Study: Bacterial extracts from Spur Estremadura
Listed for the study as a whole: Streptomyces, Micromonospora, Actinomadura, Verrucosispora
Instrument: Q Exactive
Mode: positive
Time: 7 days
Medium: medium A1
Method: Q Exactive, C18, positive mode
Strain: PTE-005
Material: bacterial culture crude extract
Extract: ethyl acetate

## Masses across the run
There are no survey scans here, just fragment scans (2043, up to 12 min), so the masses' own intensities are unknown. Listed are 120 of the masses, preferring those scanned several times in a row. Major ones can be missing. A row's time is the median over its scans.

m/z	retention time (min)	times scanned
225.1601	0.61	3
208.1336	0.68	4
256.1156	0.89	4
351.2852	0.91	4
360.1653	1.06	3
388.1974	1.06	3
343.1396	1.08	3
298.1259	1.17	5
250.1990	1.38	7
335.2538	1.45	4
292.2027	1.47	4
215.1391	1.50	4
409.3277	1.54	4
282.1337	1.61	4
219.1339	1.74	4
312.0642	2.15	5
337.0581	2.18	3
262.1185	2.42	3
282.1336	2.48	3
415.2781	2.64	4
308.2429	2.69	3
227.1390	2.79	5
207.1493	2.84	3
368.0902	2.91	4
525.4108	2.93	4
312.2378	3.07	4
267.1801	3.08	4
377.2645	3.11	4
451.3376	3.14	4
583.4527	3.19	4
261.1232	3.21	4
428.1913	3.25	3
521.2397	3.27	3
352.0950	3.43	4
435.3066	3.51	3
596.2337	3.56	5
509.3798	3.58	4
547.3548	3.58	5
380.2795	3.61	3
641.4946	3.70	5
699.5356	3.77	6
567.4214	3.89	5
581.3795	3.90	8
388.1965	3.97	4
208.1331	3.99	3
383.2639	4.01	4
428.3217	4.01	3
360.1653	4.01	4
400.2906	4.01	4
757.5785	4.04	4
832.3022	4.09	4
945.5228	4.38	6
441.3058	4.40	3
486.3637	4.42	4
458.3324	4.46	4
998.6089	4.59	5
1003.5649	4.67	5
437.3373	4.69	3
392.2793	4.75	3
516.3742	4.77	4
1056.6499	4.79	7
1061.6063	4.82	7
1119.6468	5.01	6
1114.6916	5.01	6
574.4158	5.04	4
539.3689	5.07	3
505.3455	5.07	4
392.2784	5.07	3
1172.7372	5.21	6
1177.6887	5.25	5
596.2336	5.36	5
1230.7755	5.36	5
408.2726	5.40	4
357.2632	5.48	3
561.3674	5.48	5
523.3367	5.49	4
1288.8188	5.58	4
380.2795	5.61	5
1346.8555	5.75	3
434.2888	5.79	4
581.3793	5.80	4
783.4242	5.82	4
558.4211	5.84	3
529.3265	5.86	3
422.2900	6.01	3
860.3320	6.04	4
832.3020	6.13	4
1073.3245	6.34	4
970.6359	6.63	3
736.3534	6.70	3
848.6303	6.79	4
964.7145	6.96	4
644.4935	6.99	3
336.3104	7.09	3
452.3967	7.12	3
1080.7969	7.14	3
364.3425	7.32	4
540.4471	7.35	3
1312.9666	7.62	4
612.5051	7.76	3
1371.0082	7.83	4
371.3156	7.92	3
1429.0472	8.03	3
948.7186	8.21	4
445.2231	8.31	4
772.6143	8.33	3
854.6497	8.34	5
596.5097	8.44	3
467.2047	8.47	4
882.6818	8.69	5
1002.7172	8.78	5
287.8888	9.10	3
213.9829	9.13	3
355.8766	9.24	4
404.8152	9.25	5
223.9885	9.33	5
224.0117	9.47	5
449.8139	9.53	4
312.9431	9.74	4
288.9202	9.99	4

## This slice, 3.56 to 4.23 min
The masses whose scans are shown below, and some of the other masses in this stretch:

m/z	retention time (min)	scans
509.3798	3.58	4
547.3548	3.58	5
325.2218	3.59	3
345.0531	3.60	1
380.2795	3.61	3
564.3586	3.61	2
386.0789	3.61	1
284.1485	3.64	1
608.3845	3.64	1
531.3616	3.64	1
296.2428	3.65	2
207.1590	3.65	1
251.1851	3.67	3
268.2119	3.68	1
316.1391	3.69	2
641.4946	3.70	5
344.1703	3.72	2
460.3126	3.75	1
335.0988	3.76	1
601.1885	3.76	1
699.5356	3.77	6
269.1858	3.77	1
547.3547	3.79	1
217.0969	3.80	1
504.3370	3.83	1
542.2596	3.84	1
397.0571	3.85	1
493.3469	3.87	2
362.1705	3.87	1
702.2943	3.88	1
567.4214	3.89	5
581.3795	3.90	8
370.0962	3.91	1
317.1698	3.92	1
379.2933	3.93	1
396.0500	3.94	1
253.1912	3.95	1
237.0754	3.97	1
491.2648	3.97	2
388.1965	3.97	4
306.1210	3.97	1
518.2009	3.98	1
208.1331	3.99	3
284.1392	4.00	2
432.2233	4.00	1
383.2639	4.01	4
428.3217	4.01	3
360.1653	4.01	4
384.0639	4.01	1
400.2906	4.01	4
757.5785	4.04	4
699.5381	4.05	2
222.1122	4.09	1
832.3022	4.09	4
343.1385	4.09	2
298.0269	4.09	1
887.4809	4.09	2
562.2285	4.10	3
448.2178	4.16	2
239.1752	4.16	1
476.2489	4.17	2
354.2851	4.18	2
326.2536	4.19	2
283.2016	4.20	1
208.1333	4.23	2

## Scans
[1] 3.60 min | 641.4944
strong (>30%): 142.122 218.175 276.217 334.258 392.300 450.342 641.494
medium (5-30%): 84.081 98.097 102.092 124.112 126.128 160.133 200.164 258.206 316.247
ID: Ion formula probably C32H69N2O10+. Confidence 0.53.
Peak formulas, by exact mass:
  84.081 = C5H10N+
  98.097 = C6H12N+
  102.092 = C5H12NO+
  124.112 = C8H14N+
  126.128 = C8H16N+
  142.122 = C8H16NO+
  160.133 = C8H18NO2+
  200.164 = C11H22NO2+
  218.175 = C11H24NO3+
  258.206 = C14H28NO3+
  276.217 = C14H30NO4+
  316.247 = C17H34NO4+
  334.258 = C17H36NO5+
  392.300 = C20H42NO6+
  450.342 = C23H48NO7+
  641.494 = precursor

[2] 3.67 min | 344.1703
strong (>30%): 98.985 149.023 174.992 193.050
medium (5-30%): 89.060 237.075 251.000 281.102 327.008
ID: Ion formula probably C16H26NO7+. Some main peaks are unassigned, so the spectrum may be mixed.

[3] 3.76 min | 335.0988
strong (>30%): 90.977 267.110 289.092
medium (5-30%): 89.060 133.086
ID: By mass alone: 133.086 C6H13O3+, 89.060 C4H9O2+. No confident formula. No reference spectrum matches.

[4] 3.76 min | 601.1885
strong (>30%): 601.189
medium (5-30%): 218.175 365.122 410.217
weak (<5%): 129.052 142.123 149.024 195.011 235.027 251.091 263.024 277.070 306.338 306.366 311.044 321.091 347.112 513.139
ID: Ion formula probably C28H34NaO13+. Another ion of the same compound would help confirm this.

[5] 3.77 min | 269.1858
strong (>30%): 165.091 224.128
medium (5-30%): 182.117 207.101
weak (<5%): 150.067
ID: Ion formula probably C14H25N2O3+. A better scan would help confirm this. Confidence 0.73.
Peak formulas, by exact mass:
  165.091 = C10H13O2+
  182.117 = C10H16NO2+ loss of C4H9NO
  224.128 = C12H18NO3+ loss of C2H7N

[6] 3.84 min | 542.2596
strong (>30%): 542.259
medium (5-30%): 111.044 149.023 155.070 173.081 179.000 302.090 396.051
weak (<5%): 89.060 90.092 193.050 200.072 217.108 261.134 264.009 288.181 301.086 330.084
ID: By mass alone: 155.070 C8H11O3+, 111.044 C6H7O2+, 90.092 C4H12NO+, 89.060 C4H9O2+. No confident formula. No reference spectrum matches.

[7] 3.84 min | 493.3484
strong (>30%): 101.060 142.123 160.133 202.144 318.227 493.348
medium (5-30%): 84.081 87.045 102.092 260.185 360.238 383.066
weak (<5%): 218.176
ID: By mass alone: 160.133 C8H18NO2+, 142.123 C8H16NO+, 102.092 C5H12NO+, 101.060 C5H9O2+, 87.045 C4H7O2+, 84.081 C5H10N+. Candidate ion formulas, none certain: C24H49N2O8+ 0.39. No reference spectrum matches.

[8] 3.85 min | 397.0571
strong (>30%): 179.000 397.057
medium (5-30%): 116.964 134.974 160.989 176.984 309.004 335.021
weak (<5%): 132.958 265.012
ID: Candidate ion formulas, none certain: C15H20NaO7P2+ 0.13. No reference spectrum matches.

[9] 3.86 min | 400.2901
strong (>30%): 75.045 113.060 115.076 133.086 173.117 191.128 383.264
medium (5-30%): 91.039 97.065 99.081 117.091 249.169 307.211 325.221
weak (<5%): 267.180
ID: C18H42NO8+; most likely C18H38O8 as [M+NH4]+. No structure assigned. Confidence 0.90.
Peak formulas, by exact mass:
  75.045 = C3H7O2+
  91.039 = C3H7O3+
  97.065 = C6H9O+
  99.081 = C6H11O+
  113.060 = C6H9O2+
  115.076 = C6H11O2+
  117.091 = C6H13O2+
  133.086 = C6H13O3+
  173.117 = C9H17O3+
  191.128 = C9H19O4+
  267.180 = C12H27O6+
  307.211 = C15H31O6+
  325.221 = C15H33O7+ loss of C3H9NO
  383.264 = C18H39O8+ loss of NH3

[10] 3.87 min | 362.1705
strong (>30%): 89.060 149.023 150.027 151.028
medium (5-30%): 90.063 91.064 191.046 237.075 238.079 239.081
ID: Ion formula probably C16H26NO8+. The selected precursor is its M+2 isotope peak.

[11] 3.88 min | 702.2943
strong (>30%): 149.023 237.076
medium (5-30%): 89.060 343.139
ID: By mass alone: 89.060 C4H9O2+. Possible markers: 89.060 (polyethylene glycol unit). Candidate ion formulas, none certain: C30H49NNaO16+ 0.36; C25H53NO19P+ 0.17; C32H48NO16+ 0.11. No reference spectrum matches.

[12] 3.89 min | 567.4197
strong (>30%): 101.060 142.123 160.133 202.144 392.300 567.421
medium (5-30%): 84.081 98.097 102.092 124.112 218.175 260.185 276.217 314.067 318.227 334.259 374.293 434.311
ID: By mass alone: 160.133 C8H18NO2+, 142.123 C8H16NO+, 124.112 C8H14N+, 102.092 C5H12NO+, 101.060 C5H9O2+, 98.097 C6H12N+, 84.081 C5H10N+. No confident formula. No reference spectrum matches.

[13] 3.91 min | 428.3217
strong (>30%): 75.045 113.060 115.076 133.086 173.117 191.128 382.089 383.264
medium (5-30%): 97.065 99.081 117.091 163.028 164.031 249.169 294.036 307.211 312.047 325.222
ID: Mass differences fit C2H7N to 383.264. By mass alone: 173.117 C9H17O3+, 133.086 C6H13O3+, 117.091 C6H13O2+, 115.076 C6H11O2+, 113.060 C6H9O2+, 99.081 C6H11O+, 97.065 C6H9O+, 75.045 C3H7O2+. Possible markers: 133.086 (polyethylene glycol unit). No confident formula. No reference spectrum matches.

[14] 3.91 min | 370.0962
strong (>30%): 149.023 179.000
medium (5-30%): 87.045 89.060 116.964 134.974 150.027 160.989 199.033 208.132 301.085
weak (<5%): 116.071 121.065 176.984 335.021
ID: By mass alone: 89.060 C4H9O2+, 87.045 C4H7O2+. Possible markers: 89.060 (polyethylene glycol unit). No confident formula. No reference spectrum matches.

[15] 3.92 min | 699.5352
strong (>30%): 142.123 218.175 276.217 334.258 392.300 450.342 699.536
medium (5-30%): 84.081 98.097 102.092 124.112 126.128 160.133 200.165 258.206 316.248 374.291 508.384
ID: By mass alone: 160.133 C8H18NO2+, 142.123 C8H16NO+, 126.128 C8H16N+, 124.112 C8H14N+, 102.092 C5H12NO+, 98.097 C6H12N+, 84.081 C5H10N+. Possible markers: 84.081 (lysine or pipecolate immonium). No confident formula. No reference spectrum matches.

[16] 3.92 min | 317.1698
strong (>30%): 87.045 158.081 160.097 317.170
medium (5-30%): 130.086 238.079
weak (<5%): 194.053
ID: By mass alone: 160.097 C7H14NO3+, 158.081 C7H12NO3+, 130.086 C6H12NO2+, 87.045 C4H7O2+. Candidate ion formulas, none certain: C14H25N2O6+ 0.23. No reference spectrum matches.

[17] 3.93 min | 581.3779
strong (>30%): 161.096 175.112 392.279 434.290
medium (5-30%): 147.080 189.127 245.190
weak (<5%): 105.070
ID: Candidate ion formulas, none certain: C31H53N2O8+ 0.15. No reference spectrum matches.

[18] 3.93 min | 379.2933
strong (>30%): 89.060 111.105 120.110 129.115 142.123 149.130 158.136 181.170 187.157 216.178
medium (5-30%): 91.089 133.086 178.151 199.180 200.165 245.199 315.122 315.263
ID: By mass alone: 142.123 C8H16NO+, 133.086 C6H13O3+, 89.060 C4H9O2+. Possible markers: 133.086 (polyethylene glycol unit), 89.060 (polyethylene glycol unit). No confident formula. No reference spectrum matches.

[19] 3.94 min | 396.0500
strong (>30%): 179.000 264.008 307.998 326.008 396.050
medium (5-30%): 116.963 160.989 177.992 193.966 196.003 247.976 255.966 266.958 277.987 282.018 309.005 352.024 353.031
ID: Probably not a sample metabolite as such: iron adduct ion, FeC17H19NO5Na+. Confidence 0.81.

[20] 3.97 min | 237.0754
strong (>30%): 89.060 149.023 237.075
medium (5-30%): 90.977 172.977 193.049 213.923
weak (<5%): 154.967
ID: Ion formula probably C12H13O5+. Confidence 0.85.
Possible structures (probability):
  0.30 2-[2-(2-hydroxyethoxy)ethoxycarbonyl]benzoic acid, O=C(O)c1ccccc1C(=O)OCCOCCO as [M+H-H2O]+
  0.06 O=C1OCCOCCOC(=O)c2ccccc21 as [M+H]+
  0.05 bis(2-hydroxyethyl) benzene-1,2-dicarboxylate, O=C(OCCO)c1ccccc1C(=O)OCCO as [M+H-H2O]+
  0.04 O=C1OCCOCCOC(=O)c2ccc1cc2 as [M+H]+
  0.04 2-(2-ethenoxyethoxycarbonyl)benzoic acid, C=COCCOC(=O)c1ccccc1C(=O)O as [M+H]+
  0.51 not listed
Peak formulas, by exact mass:
  89.060 = C4H9O2+
  149.023 = C8H5O3+ loss of C4H8O2
  193.049 = C10H9O4+ loss of C2H4O
  237.075 = precursor

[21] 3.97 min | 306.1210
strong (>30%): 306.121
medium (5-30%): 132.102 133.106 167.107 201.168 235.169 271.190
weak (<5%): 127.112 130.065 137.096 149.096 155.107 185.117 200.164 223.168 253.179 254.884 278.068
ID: The ion is C16H17N3NaO2+. Another ion of the same compound would help confirm this.

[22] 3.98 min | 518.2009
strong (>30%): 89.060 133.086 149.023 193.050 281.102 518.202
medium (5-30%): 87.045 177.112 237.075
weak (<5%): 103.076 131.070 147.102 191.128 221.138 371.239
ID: By mass alone: 147.102 C7H15O3+, 133.086 C6H13O3+, 103.076 C5H11O2+, 89.060 C4H9O2+, 87.045 C4H7O2+. Possible markers: 133.086 (polyethylene glycol unit), 89.060 (polyethylene glycol unit). No confident formula. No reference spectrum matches.

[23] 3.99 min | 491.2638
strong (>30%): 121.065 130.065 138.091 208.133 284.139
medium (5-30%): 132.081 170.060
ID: Ion formula probably C28H35N4O4+. Confidence 0.65.
Peak formulas, by exact mass:
  121.065 = C8H9O+
  130.065 = C9H8N+
  132.081 = C9H10N+
  138.091 = C8H12NO+
  170.060 = C11H8NO+
  208.133 = C12H18NO2+
  284.139 = C16H18N3O2+

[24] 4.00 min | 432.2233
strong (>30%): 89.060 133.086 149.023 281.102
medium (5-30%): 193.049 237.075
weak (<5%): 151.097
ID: C20H34NO9+; most likely C20H30O9 as [M+NH4]+. No structure assigned. Confidence 0.71.
Possible structures for C20H30O9 [M+NH4]+ (probability):
  0.12 CCOCCOCCOC(=O)c1ccccc1C(=O)OCCOCCOCCO (in silico)
  0.10 CCC(CO)(CO)COC(=O)c1ccccc1C(=O)OCCOCCOCCO
  0.78 not listed
Peak formulas, by exact mass:
  89.060 = C4H9O2+
  133.086 = C6H13O3+
  149.023 = C8H5O3+
  151.097 = C6H15O4+
  193.049 = C10H9O4+
  237.075 = C12H13O5+

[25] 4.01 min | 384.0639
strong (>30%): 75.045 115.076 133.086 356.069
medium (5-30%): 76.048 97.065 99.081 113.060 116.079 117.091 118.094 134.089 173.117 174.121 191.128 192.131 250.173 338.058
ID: Mass differences fit CO to 356.069. By mass alone: 173.117 C9H17O3+, 133.086 C6H13O3+, 117.091 C6H13O2+, 115.076 C6H11O2+, 113.060 C6H9O2+, 99.081 C6H11O+, 97.065 C6H9O+, 75.045 C3H7O2+. Possible markers: 133.086 (polyethylene glycol unit). No confident formula. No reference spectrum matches.

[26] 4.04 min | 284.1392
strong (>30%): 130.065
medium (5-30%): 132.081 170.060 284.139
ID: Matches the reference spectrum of cyclo(L-Trp-L-Pro). Formula C16H17N3O2, ion [M+H]+, structure O=C1NC(Cc2c[nH]c3ccccc23)C(=O)N2CCCC12. (Organic acids and derivatives / Carboxylic acids and derivatives).
Peak formulas, by exact mass:
  130.065 = C9H8N+ indolylmethyl (quinolinium)
  132.081 = C9H10N+ from *Cc1c[nH]c2ccccc12
  170.060 = C11H8NO+
  284.139 = precursor

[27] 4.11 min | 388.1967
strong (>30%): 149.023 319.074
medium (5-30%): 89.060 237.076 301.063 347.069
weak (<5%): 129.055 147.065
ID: C18H30NO8+; most likely C18H26O8 as [M+NH4]+. No structure assigned. Some main peaks are unassigned, so the spectrum may be mixed.

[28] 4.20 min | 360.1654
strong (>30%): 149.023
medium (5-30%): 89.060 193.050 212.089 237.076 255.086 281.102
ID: [M+NH4]+ of C16H22O8; a weak lead is bis[2-(2-hydroxyethoxy)ethyl] benzene-1,2-dicarboxylate, O=C(OCCOCCO)c1ccccc1C(=O)OCCOCCO or something close to it. Confidence 0.52. Class: Benzene and substituted derivatives.
Possible structures for C16H22O8 [M+NH4]+ (probability):
  0.30 bis[2-(2-hydroxyethoxy)ethyl] benzene-1,2-dicarboxylate, O=C(OCCOCCO)c1ccccc1C(=O)OCCOCCO
  0.70 not listed
Peak formulas, by exact mass:
  89.060 = C4H9O2+
  149.023 = C8H5O3+
  193.050 = C10H9O4+
  255.086 = C12H15O6+
  281.102 = C14H17O6+

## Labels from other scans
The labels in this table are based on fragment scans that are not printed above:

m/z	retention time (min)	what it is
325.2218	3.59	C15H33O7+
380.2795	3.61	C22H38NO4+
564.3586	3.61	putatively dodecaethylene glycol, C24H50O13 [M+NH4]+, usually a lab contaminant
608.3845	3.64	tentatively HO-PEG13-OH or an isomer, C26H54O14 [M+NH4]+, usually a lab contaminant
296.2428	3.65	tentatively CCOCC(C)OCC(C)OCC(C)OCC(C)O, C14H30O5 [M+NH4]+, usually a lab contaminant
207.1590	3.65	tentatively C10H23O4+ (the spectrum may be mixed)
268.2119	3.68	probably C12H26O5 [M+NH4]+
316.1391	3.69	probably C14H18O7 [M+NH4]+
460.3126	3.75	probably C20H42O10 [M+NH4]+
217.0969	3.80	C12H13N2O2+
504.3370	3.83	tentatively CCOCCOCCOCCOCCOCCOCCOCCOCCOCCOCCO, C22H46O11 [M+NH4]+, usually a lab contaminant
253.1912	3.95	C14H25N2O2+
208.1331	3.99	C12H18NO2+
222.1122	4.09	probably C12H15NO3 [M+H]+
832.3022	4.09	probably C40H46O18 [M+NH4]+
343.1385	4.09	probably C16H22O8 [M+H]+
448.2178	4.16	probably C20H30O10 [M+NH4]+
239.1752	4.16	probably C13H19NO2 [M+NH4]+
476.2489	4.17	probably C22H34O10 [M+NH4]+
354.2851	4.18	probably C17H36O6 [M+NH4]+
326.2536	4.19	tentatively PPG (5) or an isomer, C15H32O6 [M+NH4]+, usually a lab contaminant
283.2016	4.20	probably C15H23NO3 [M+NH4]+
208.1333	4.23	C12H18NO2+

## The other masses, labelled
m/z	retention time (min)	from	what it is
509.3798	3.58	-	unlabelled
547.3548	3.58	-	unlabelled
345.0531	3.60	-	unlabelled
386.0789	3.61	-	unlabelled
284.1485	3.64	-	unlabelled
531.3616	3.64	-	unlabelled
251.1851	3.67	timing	probably [M+H]+ of the molecule that gives 268.2119 (C12H26O5)
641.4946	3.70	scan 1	tentatively C32H69N2O10+
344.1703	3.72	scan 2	tentatively C16H26NO7+ (the spectrum may be mixed)
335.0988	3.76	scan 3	unlabelled
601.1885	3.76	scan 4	tentatively C28H34NaO13+
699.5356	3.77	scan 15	unlabelled
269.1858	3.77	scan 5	tentatively C14H25N2O3+
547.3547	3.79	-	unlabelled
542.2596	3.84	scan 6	unlabelled
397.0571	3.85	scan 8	unlabelled
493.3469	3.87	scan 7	unlabelled
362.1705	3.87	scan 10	perhaps an isotope peak of C16H26NO8+
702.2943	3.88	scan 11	unlabelled
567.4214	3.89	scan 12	unlabelled
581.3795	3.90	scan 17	unlabelled
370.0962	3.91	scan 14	unlabelled
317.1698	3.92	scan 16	unlabelled
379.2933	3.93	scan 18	unlabelled
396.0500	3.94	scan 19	probably an iron adduct ion
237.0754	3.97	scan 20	tentatively C12H13O5+
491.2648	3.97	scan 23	tentatively C28H35N4O4+
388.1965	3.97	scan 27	probably C18H26O8 [M+NH4]+ (the spectrum may be mixed)
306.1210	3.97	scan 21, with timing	probably [M+Na]+ of the molecule that gives 284.1392 (putatively cyclo(L-Trp-L-Pro))
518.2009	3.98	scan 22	unlabelled
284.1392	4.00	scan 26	putatively cyclo(L-Trp-L-Pro), C16H17N3O2 [M+H]+
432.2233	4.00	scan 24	probably C20H30O9 [M+NH4]+
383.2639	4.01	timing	probably [M+H]+ of the molecule that gives 400.2906 (C18H38O8)
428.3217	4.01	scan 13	unlabelled
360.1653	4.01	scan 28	tentatively bis[2-(2-hydroxyethoxy)ethyl] benzene-1,2-dicarboxylate or an isomer, C16H22O8 [M+NH4]+, usually a lab contaminant
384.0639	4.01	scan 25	unlabelled
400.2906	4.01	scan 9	probably C18H38O8 [M+NH4]+
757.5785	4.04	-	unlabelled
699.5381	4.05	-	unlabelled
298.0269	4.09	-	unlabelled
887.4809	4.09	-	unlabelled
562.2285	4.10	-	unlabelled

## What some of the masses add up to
- At 3.68 min, 2 masses probably come from one molecule, C12H26O5: 268.2119 [M+NH4]+ and 251.1851 [M+H]+.
- At 4.00 min, 2 masses probably come from one molecule, putatively cyclo(L-Trp-L-Pro) (C16H17N3O2): 284.1392 [M+H]+ and 306.1210 [M+Na]+.
- At 4.01 min, 2 masses probably come from one molecule, C18H38O8: 400.2906 [M+NH4]+ and 383.2639 [M+H]+.